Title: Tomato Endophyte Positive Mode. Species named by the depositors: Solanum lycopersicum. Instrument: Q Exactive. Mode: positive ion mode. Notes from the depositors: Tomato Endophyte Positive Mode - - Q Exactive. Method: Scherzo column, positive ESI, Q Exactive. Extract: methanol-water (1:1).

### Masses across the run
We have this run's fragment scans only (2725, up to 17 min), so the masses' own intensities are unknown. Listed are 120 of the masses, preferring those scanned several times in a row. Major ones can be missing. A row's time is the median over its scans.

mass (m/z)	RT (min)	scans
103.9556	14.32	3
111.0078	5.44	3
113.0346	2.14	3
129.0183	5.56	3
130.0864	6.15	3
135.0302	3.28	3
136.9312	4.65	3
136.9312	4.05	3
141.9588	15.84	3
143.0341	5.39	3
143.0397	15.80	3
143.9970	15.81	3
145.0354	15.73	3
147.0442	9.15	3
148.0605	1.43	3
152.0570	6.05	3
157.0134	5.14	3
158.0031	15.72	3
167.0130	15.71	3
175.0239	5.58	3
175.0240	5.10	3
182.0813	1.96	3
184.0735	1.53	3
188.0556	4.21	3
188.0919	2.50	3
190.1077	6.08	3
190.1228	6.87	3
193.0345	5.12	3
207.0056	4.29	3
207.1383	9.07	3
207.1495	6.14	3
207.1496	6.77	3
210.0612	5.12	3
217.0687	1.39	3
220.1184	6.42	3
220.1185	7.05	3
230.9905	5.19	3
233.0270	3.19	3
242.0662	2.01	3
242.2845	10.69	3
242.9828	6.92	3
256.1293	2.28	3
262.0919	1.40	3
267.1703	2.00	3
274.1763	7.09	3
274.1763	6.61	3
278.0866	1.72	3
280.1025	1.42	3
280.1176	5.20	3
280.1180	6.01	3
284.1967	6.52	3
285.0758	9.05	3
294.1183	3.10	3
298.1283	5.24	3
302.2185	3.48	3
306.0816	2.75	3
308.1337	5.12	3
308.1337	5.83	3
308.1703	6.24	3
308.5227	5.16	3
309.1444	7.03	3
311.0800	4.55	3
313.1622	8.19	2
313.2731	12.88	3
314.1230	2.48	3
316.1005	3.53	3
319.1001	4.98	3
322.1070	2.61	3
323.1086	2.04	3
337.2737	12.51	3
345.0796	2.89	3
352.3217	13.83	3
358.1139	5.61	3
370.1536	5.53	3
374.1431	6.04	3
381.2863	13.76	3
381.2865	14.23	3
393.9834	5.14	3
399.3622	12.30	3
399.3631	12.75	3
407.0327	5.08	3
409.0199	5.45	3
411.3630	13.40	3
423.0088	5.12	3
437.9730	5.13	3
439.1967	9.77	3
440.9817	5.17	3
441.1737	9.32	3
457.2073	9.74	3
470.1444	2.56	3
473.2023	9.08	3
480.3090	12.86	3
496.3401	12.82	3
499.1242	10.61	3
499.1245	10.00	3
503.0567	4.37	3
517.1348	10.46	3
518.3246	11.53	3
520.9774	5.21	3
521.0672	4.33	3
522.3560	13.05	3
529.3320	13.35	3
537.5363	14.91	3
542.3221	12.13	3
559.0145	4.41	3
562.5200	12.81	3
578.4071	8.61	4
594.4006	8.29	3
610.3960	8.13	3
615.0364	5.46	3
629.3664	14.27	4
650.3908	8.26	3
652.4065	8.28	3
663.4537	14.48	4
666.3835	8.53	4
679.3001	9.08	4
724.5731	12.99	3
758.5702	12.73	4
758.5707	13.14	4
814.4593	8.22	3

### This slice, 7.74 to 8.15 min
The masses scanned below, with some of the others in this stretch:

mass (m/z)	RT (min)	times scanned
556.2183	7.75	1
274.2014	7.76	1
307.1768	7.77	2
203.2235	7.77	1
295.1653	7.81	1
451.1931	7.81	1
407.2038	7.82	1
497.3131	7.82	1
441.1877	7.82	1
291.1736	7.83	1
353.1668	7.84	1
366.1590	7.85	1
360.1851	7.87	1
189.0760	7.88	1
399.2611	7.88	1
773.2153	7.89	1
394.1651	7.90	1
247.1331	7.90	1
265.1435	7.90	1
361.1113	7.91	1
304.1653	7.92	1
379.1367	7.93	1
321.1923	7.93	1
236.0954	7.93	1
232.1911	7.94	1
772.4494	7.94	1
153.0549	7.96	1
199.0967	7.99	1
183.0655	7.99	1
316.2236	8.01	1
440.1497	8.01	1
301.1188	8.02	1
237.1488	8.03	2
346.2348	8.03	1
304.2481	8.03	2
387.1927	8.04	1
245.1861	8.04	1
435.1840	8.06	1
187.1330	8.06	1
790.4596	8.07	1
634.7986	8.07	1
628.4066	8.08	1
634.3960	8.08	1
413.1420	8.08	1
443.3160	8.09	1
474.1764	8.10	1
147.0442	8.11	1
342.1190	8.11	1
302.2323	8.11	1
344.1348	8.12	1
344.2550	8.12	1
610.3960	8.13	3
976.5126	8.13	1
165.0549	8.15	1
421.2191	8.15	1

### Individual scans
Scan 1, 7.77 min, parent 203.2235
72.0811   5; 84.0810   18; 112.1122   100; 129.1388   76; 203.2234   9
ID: C10H26N4, seen as [M+H]+; assigned to Spermine, NCCCNCCCCNCCCN. Some main peaks are unassigned, so the spectrum may be mixed.

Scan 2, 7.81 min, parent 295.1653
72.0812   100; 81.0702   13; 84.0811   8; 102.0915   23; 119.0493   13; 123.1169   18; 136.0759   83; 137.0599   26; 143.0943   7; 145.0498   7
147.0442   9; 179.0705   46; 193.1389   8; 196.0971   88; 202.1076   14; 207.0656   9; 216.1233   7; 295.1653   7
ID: Tentatively COC(=O)C(Cc1ccc(O)cc1)NC(=O)C(N)C(C)C or a related isomer (C15H22N2O4, [M+H]+). Class: Carboxylic acids and derivatives.
Peak assignments: 72.0812 C4H10N+; 81.0702 C6H9+; 84.0811 C5H10N+; 102.0915 C5H12NO+; 119.0493 C8H7O+; 123.1169 C9H15+; 136.0759 C8H10NO+; 137.0599 C8H9O2+; 145.0498 C6H9O4+; 147.0442 C9H7O2+; 179.0705 C10H11O3+; 196.0971 C10H14NO3+ (C5H9NO lost); 202.1076 C9H16NO4+ (C6H7N lost); 207.0656 C11H11O4+ (C4H12N2 lost); 216.1233 C10H18NO4+ (C5H5N lost); 295.1653 precursor

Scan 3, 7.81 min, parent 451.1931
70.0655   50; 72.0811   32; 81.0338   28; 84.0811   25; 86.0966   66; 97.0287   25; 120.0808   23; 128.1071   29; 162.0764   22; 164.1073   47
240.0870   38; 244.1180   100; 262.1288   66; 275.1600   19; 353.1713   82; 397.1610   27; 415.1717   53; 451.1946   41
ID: Tentative formulas, best first: C18H31N2O11+, score 0.90. If right, neutral C18H30N2O11, [M+H]+. If C18H31N2O11+: assigned product ions: 415.1717 C18H27N2O9+, 397.1610 C18H25N2O8+, 353.1713 C17H25N2O6+, 275.1600 C12H23N2O5+, 262.1288 C11H20NO6+, 244.1180 C11H18NO5+, 240.0870 C11H14NO5+, 164.1073 C10H14NO+, 162.0764 C6H12NO4+, 128.1071 C7H14NO+, 120.0808 C8H10N+, 97.0287 C5H5O2+, 86.0966 C5H12N+, 84.0811 C5H10N+, 81.0338 C5H5O+, 72.0811 C4H10N+, 70.0655 C4H8N+. Mass differences fit 2 H2O to 415.1717, 3 H2O to 397.1610, C6H8O6 to 275.1600.

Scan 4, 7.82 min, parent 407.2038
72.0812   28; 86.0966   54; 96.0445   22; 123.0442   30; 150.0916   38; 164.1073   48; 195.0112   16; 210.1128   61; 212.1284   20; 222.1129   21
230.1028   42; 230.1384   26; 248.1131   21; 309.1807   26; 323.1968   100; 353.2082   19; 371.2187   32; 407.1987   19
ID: Tentative formulas, best first: C17H31N2O9+, score 0.45. Small ions: 164.1073 C10H14NO+, 150.0916 C9H12NO+, 123.0442 C7H7O2+, 96.0445 C5H6NO+, 86.0966 C5H12N+, 72.0812 C4H10N+.

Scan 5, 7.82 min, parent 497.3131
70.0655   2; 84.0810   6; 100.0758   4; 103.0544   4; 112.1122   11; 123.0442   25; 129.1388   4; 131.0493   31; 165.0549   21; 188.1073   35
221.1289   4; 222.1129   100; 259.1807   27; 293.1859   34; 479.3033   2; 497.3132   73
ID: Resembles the [M+H]+ spectrum of Kukoamine B (NCCCN(CCCCNCCCNC(=O)CCc1ccc(O)c(O)c1)C(=O)CCc1ccc(O)c(O)c1, m/z 531.3177); the precursor differs by -H2O2. Likely C28H40N4O4, observed as [M+H]+. Most simply H2O2 fewer, position undetermined. The scaffold is a hypothesis.
Peak assignments: 84.0810 C5H10N+; 100.0758 C5H10NO+; 103.0544 C8H7+; 112.1122 C7H14N+; 123.0442 C7H7O2+; 129.1388 C7H17N2+; 131.0493 C9H7O+; 165.0549 C9H9O3+; 188.1073 C12H14NO+; 221.1289 C12H17N2O2+; 222.1129 C12H16NO3+; 259.1807 C16H23N2O+; 293.1859 C16H25N2O3+; 497.3132 precursor

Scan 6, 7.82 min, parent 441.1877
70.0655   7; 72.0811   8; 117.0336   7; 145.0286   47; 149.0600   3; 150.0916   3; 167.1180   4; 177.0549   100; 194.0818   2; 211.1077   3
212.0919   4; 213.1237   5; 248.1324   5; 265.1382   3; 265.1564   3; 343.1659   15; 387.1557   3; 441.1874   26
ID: Tentative formulas, best first: C20H29N2O9+, score 0.41. Small ions: 72.0811 C4H10N+, 70.0655 C4H8N+.

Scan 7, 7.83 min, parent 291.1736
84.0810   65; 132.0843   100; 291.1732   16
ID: Ion C13H27N2O3S+, likely [M+H]+ of C13H26N2O3S; structure open. Class: Carboxylic acids and derivatives. This scan alone may not settle the call.
Peak assignments: 84.0810 C5H10N+; 132.0843 C6H14NS+; 291.1732 precursor

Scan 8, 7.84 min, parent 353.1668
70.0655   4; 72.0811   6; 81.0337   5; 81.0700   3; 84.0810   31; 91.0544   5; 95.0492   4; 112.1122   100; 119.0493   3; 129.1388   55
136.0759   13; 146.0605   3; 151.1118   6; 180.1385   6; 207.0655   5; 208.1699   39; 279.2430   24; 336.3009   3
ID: Small ions: 151.1118 C10H15O+, 136.0759 C8H10NO+, 129.1388 C7H17N2+, 112.1122 C7H14N+, 84.0810 C5H10N+, 81.0337 C5H5O+, 72.0811 C4H10N+.

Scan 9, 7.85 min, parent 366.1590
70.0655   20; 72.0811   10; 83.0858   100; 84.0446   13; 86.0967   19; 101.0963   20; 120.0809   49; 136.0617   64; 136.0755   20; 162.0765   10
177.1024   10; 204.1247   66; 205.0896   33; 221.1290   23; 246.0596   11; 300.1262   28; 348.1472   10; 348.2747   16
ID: Small ions: 162.0765 C6H12NO4+, 120.0809 C8H10N+, 101.0963 C6H13O+, 86.0967 C5H12N+, 84.0446 C4H6NO+, 83.0858 C6H11+, 72.0811 C4H10N+, 70.0655 C4H8N+.

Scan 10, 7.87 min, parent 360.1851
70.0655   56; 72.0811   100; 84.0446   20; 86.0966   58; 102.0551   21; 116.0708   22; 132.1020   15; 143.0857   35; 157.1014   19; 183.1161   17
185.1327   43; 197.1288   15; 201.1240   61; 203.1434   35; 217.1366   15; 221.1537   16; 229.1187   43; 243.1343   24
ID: Small ions: 157.1014 C12H13+, 143.0857 C11H11+, 132.1020 C6H14NO2+, 116.0708 C5H10NO2+, 102.0551 C4H8NO2+, 86.0966 C5H12N+, 84.0446 C4H6NO+, 72.0811 C4H10N+, 70.0655 C4H8N+.

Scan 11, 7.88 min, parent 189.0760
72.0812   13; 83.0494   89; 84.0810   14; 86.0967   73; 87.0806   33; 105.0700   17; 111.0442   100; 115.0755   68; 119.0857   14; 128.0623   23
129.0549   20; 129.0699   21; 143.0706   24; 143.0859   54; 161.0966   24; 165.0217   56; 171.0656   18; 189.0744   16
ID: Mass differences fit H2O to 171.0656, CH2O2 to 143.0706, C2H4O2 to 129.0549, C2H2O3 to 115.0755. Small ions: 171.0656 C8H11O4+, 143.0706 C7H11O3+, 129.0549 C6H9O3+, 119.0857 C9H11+, 115.0755 C6H11O2+, 111.0442 C6H7O2+, 87.0806 C5H11O+, 84.0810 C5H10N+, 83.0494 C5H7O+.

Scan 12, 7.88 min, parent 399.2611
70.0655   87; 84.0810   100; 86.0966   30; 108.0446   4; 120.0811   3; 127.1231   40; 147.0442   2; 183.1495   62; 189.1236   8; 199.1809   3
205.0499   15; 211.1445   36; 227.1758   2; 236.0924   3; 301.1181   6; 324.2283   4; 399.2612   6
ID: Ion C19H35N4O5+, likely [M+H]+ of C19H34N4O5; structure open. This scan alone may not settle the call.
Chance of each structure for C19H34N4O5 [M+H]+: CCC(C)C(NC(=O)C1CCCN1C(=O)C(NC(=O)C(C)N)C(C)C)C(=O)O: 16%; CC(C)CC(NC(=O)C1CCCN1C(=O)C(NC(=O)C(C)N)C(C)C)C(=O)O (in silico): 4%; not listed: 80%
Peak assignments: 70.0655 C4H8N+; 84.0810 C5H10N+; 86.0966 C5H12N+; 108.0446 C6H6NO+; 127.1231 C7H15N2+; 183.1495 C10H19N2O+; 189.1236 C8H17N2O3+; 205.0499 C11H9O4+; 211.1445 C11H19N2O2+; 399.2612 precursor

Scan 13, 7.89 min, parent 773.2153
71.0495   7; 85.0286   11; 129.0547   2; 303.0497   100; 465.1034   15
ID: Ion C33H41O21+, likely [M+H]+ of C33H40O21; structure open. Class: Flavonoids.
Chance of each structure for C33H40O21 [M+H]+: CC1OC(OC2C(Oc3c(-c4ccc(O)c(O)c4)oc4cc(OC5OC(CO)C(O)C(O)C5O)cc(O)c4c3=O)OC(CO)C(O)C2O)C(O)C(O)C1O: 8%; CC1OC(OCC2OC(Oc3c(-c4ccc(O)cc4)oc4cc(O)c(OC5OC(CO)C(O)C(O)C5O)c(O)c4c3=O)C(O)C(O)C2O)C(O)C(O)C1O: 4%; CC1OC(OCC2OC(Oc3cc(O)c4c(=O)c(OC5OC(CO)C(O)C(O)C5O)c(-c5ccc(O)c(O)c5)oc4c3)C(O)C(O)C2O)C(O)C(O)C1O: 3%; not listed: 85%
Peak assignments: 71.0495 C4H7O+; 85.0286 C4H5O2+; 303.0497 C15H11O7+; 465.1034 C21H21O12+

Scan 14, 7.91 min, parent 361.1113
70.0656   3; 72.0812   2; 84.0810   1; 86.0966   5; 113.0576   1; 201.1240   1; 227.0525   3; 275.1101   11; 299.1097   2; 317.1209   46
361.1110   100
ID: Mass differences fit CO2 to 317.1209, C3H2O3 to 275.1101. Small ions: 86.0966 C5H12N+, 72.0812 C4H10N+, 70.0656 C4H8N+.

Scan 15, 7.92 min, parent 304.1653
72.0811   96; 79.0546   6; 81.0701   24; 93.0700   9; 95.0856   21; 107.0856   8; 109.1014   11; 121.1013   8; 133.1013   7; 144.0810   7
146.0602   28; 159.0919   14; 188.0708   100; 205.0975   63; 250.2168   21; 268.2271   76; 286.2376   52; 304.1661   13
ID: Likely Val-trp, CC(C)C(N)C(=O)NC(Cc1c[nH]c2ccccc12)C(=O)O or a close isomer (C16H21N3O3, [M+H]+). Class: Carboxylic acids and derivatives.
Chance of each structure for C16H21N3O3 [M+H]+: Val-trp, CC(C)C(N)C(=O)NC(Cc1c[nH]c2ccccc12)C(=O)O: 29%; 2-(2-aminopentanoylamino)-3-(1H-indol-3-yl)propanoic acid, CCCC(N)C(=O)NC(Cc1c[nH]c2ccccc12)C(=O)O: 19%; not listed: 52%
Peak assignments: 72.0811 C4H10N+; 79.0546 C6H7+; 81.0701 C6H9+; 93.0700 C7H9+; 95.0856 C7H11+; 107.0856 C8H11+; 109.1014 C8H13+; 121.1013 C9H13+; 133.1013 C10H13+; 144.0810 C10H10N+; 146.0602 C9H8NO+; 159.0919 C10H11N2+; 188.0708 C11H10NO2+; 205.0975 C11H13N2O2+ (C5H9NO lost); 304.1661 precursor

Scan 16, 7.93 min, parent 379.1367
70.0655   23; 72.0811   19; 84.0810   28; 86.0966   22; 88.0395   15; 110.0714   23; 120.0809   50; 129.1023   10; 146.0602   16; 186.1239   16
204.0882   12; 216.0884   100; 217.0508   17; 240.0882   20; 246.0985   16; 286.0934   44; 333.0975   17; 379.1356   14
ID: Tentative formulas, best first: C15H19N6O6+, score 0.61. If right, neutral C15H18N6O6, [M+H]+. If C15H19N6O6+: assigned ions: 286.0934 C13H12N5O3+, 240.0882 C12H10N5O+, 216.0884 C10H10N5O+, 204.0882 C9H10N5O+, 146.0602 C9H8NO+, 129.1023 C6H13N2O+, 120.0809 C8H10N+, 110.0714 C5H8N3+, 88.0395 C3H6NO2+, 86.0966 C5H12N+, 84.0810 C5H10N+, 72.0811 C4H10N+, 70.0655 C4H8N+.

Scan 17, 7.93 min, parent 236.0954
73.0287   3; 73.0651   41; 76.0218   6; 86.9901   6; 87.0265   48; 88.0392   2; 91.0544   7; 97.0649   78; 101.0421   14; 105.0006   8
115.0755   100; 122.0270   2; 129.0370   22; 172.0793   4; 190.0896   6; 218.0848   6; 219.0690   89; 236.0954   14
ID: Ion formula C9H18NO4S+; adduct and structure open. Class: Carboxylic acids and derivatives.
Peak assignments: 73.0651 C4H9O+; 76.0218 C2H6NS+; 86.9901 C3H3OS+; 87.0265 C4H7S+; 91.0544 C7H7+; 97.0649 C6H9O+; 101.0421 C5H9S+; 105.0006 C3H5O2S+; 115.0755 C6H11O2+; 129.0370 C6H9OS+; 190.0896 C8H16NO2S+ (CH2O2 lost); 218.0848 C9H16NO3S+ (H2O lost); 219.0690 C9H15O4S+ (NH3 lost); 236.0954 precursor

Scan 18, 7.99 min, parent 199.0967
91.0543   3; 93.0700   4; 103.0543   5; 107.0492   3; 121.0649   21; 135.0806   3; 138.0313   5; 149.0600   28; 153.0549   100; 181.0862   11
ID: Ion C10H15O4+, likely [M+H]+ of C10H14O4; structure open. Class: Phenols.
Peak assignments: 103.0543 C8H7+; 121.0649 C8H9O+ (C2H6O3 lost); 149.0600 C9H9O2+; 153.0549 C8H9O3+ (C2H6O lost); 181.0862 C10H13O3+ (H2O lost)

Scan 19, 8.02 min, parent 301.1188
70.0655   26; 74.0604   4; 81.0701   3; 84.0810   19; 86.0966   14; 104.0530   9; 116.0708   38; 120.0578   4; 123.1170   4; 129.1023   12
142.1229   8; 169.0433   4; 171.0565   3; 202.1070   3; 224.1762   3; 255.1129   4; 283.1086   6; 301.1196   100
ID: Best ion formula, uncertain: C16H17N2O4+.
Peak assignments: 70.0655 C4H8N+; 74.0604 C3H8NO+; 81.0701 C6H9+; 84.0810 C5H10N+; 116.0708 C5H10NO2+; 120.0578 C8H8O+•; 171.0565 C10H7N2O+; 255.1129 C15H15N2O2+ (CH2O2 lost); 283.1086 C16H15N2O3+ (H2O lost); 301.1196 precursor

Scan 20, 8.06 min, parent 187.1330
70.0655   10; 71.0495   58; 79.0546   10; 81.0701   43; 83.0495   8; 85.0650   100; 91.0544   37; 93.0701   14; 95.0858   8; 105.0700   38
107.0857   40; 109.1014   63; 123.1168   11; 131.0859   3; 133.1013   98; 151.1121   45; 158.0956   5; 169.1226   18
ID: Mass differences fit H2O to 169.1226, 2 H2O to 151.1121, 3 H2O to 133.1013, CH2O2 + H2O to 123.1168. Small ions: 169.1226 C10H17O2+, 123.1168 C9H15+, 109.1014 C8H13+, 95.0858 C7H11+, 85.0650 C5H9O+, 83.0495 C5H7O+, 81.0701 C6H9+, 71.0495 C4H7O+.

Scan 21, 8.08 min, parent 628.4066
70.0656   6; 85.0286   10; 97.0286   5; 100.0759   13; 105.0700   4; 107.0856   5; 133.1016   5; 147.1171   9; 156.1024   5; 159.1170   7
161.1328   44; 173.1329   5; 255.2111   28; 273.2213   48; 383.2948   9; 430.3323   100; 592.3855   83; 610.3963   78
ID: Best ion formula, uncertain: C33H58NO10+. Another ion of the same compound would help confirm this.
Peak assignments: 70.0656 C4H8N+; 85.0286 C4H5O2+; 97.0286 C5H5O2+; 100.0759 C5H10NO+; 105.0700 C8H9+; 107.0856 C8H11+; 133.1016 C10H13+; 147.1171 C11H15+; 156.1024 C8H14NO2+; 159.1170 C12H15+; 161.1328 C12H17+; 173.1329 C13H17+; 255.2111 C19H27+; 273.2213 C19H29O+; 430.3323 C27H44NO3+; 592.3855 C33H54NO8+ (2 H2O lost); 610.3963 C33H56NO9+ (H2O lost)

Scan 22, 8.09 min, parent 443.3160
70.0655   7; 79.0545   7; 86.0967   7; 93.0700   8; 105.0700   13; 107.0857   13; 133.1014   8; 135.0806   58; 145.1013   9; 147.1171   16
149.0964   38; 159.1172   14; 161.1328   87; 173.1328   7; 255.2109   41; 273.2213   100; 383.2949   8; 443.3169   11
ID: Ion formula C28H43O4+; adduct and structure open.
Peak assignments: 79.0545 C6H7+; 93.0700 C7H9+; 105.0700 C8H9+; 107.0857 C8H11+; 133.1014 C10H13+; 135.0806 C9H11O+; 145.1013 C11H13+; 147.1171 C11H15+; 149.0964 C10H13O+; 159.1172 C12H15+; 161.1328 C12H17+; 173.1328 C13H17+; 255.2109 C19H27+; 273.2213 C19H29O+; 383.2949 C26H39O2+ (C2H4O2 lost); 443.3169 precursor

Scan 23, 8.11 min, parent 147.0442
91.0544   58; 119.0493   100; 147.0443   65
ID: Ion formula C9H7O2+; adduct and structure open.
Peak assignments: 91.0544 C7H7+ (C2O2 lost); 119.0493 C8H7O+ (CO lost); 147.0443 precursor

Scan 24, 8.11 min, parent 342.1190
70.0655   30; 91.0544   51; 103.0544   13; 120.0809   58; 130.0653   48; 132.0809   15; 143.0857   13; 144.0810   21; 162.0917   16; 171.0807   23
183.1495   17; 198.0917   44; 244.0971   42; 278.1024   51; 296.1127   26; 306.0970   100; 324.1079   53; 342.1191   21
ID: Ion C15H20NO8+, likely [M+H]+ of C15H19NO8; structure open. Class: Carboxylic acids and derivatives.
Chance of each structure for C15H19NO8 [M+H]+: O=C(O)C(Cc1ccccc1)NCC(=O)C(O)C(O)C(O)C(=O)O: 13%; O=C(O)C(Cc1ccccc1)NC(=O)C1OC(O)C(O)C(O)C1O (in silico): 11%; not listed: 76%
Peak assignments: 70.0655 C4H8N+; 91.0544 C7H7+; 103.0544 C8H7+; 120.0809 C8H10N+; 130.0653 C9H8N+; 132.0809 C9H10N+; 143.0857 C11H11+; 144.0810 C10H10N+; 162.0917 C10H12NO+; 171.0807 C12H11O+; 198.0917 C13H12NO+; 244.0971 C14H14NO3+; 278.1024 C14H16NO5+ (CH2O2 + H2O lost); 296.1127 C14H18NO6+ (CH2O2 lost); 306.0970 C15H16NO6+ (2 H2O lost); 324.1079 C15H18NO7+ (H2O lost); 342.1191 precursor

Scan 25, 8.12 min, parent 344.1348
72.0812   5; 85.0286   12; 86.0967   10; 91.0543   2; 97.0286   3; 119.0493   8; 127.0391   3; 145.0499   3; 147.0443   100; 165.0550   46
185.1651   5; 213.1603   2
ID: Ion formula C15H22NO8+; adduct and structure open. Class: Organooxygen compounds.
Peak assignments: 85.0286 C4H5O2+; 119.0493 C8H7O+; 147.0443 C9H7O2+; 165.0550 C9H9O3+

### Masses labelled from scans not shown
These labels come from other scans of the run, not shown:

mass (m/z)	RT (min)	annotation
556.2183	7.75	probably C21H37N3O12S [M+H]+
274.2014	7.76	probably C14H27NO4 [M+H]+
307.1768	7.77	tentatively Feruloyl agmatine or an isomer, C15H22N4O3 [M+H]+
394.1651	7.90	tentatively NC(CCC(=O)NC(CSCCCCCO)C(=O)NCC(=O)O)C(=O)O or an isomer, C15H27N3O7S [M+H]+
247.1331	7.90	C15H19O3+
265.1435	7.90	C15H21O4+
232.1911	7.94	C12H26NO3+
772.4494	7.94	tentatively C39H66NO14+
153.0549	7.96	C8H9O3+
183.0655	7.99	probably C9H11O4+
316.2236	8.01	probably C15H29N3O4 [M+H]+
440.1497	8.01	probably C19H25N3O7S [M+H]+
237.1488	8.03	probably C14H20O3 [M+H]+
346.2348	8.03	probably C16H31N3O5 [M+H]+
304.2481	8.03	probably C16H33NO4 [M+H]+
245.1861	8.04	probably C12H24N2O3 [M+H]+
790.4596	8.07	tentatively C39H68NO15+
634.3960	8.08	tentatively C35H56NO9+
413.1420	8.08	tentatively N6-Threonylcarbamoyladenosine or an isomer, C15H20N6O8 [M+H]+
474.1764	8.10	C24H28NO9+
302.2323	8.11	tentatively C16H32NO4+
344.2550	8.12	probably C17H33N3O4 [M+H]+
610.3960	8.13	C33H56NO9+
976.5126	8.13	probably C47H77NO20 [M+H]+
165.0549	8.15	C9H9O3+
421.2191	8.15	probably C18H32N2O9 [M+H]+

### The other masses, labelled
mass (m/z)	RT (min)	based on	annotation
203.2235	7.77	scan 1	likely Spermine, C10H26N4 [M+H]+ (the spectrum may be mixed)
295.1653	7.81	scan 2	tentatively COC(=O)C(Cc1ccc(O)cc1)NC(=O)C(N)C(C)C or an isomer, C15H22N2O4 [M+H]+
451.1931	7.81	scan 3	unknown
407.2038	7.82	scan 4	unknown
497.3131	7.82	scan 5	probably C28H40N4O4 [M+H]+
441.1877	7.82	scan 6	unknown
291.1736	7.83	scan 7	probably C13H26N2O3S [M+H]+
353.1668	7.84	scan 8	unknown
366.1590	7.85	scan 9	unknown
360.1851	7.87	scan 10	unknown
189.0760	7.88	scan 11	unknown
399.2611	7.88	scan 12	probably C19H34N4O5 [M+H]+
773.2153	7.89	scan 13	probably C33H40O21 [M+H]+
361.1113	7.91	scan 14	unknown
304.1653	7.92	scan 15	likely Val-trp or an isomer, C16H21N3O3 [M+H]+
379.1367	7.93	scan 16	unknown
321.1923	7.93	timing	probably [M+NH4]+ of the molecule that gives 304.1653 (likely Val-trp or an isomer)
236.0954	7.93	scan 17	C9H18NO4S+
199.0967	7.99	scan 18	probably C10H14O4 [M+H]+
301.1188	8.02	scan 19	tentatively C16H17N2O4+
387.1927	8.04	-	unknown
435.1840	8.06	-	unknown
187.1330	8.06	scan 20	unknown
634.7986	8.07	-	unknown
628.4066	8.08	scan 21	tentatively C33H58NO10+
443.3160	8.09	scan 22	C28H43O4+
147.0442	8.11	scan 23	C9H7O2+
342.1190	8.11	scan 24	probably C15H19NO8 [M+H]+
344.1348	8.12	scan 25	C15H22NO8+

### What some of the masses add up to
- At 7.92 min, 2 masses probably come from one molecule, likely Val-trp or an isomer (C16H21N3O3): 304.1653 [M+H]+ and 321.1923 [M+NH4]+.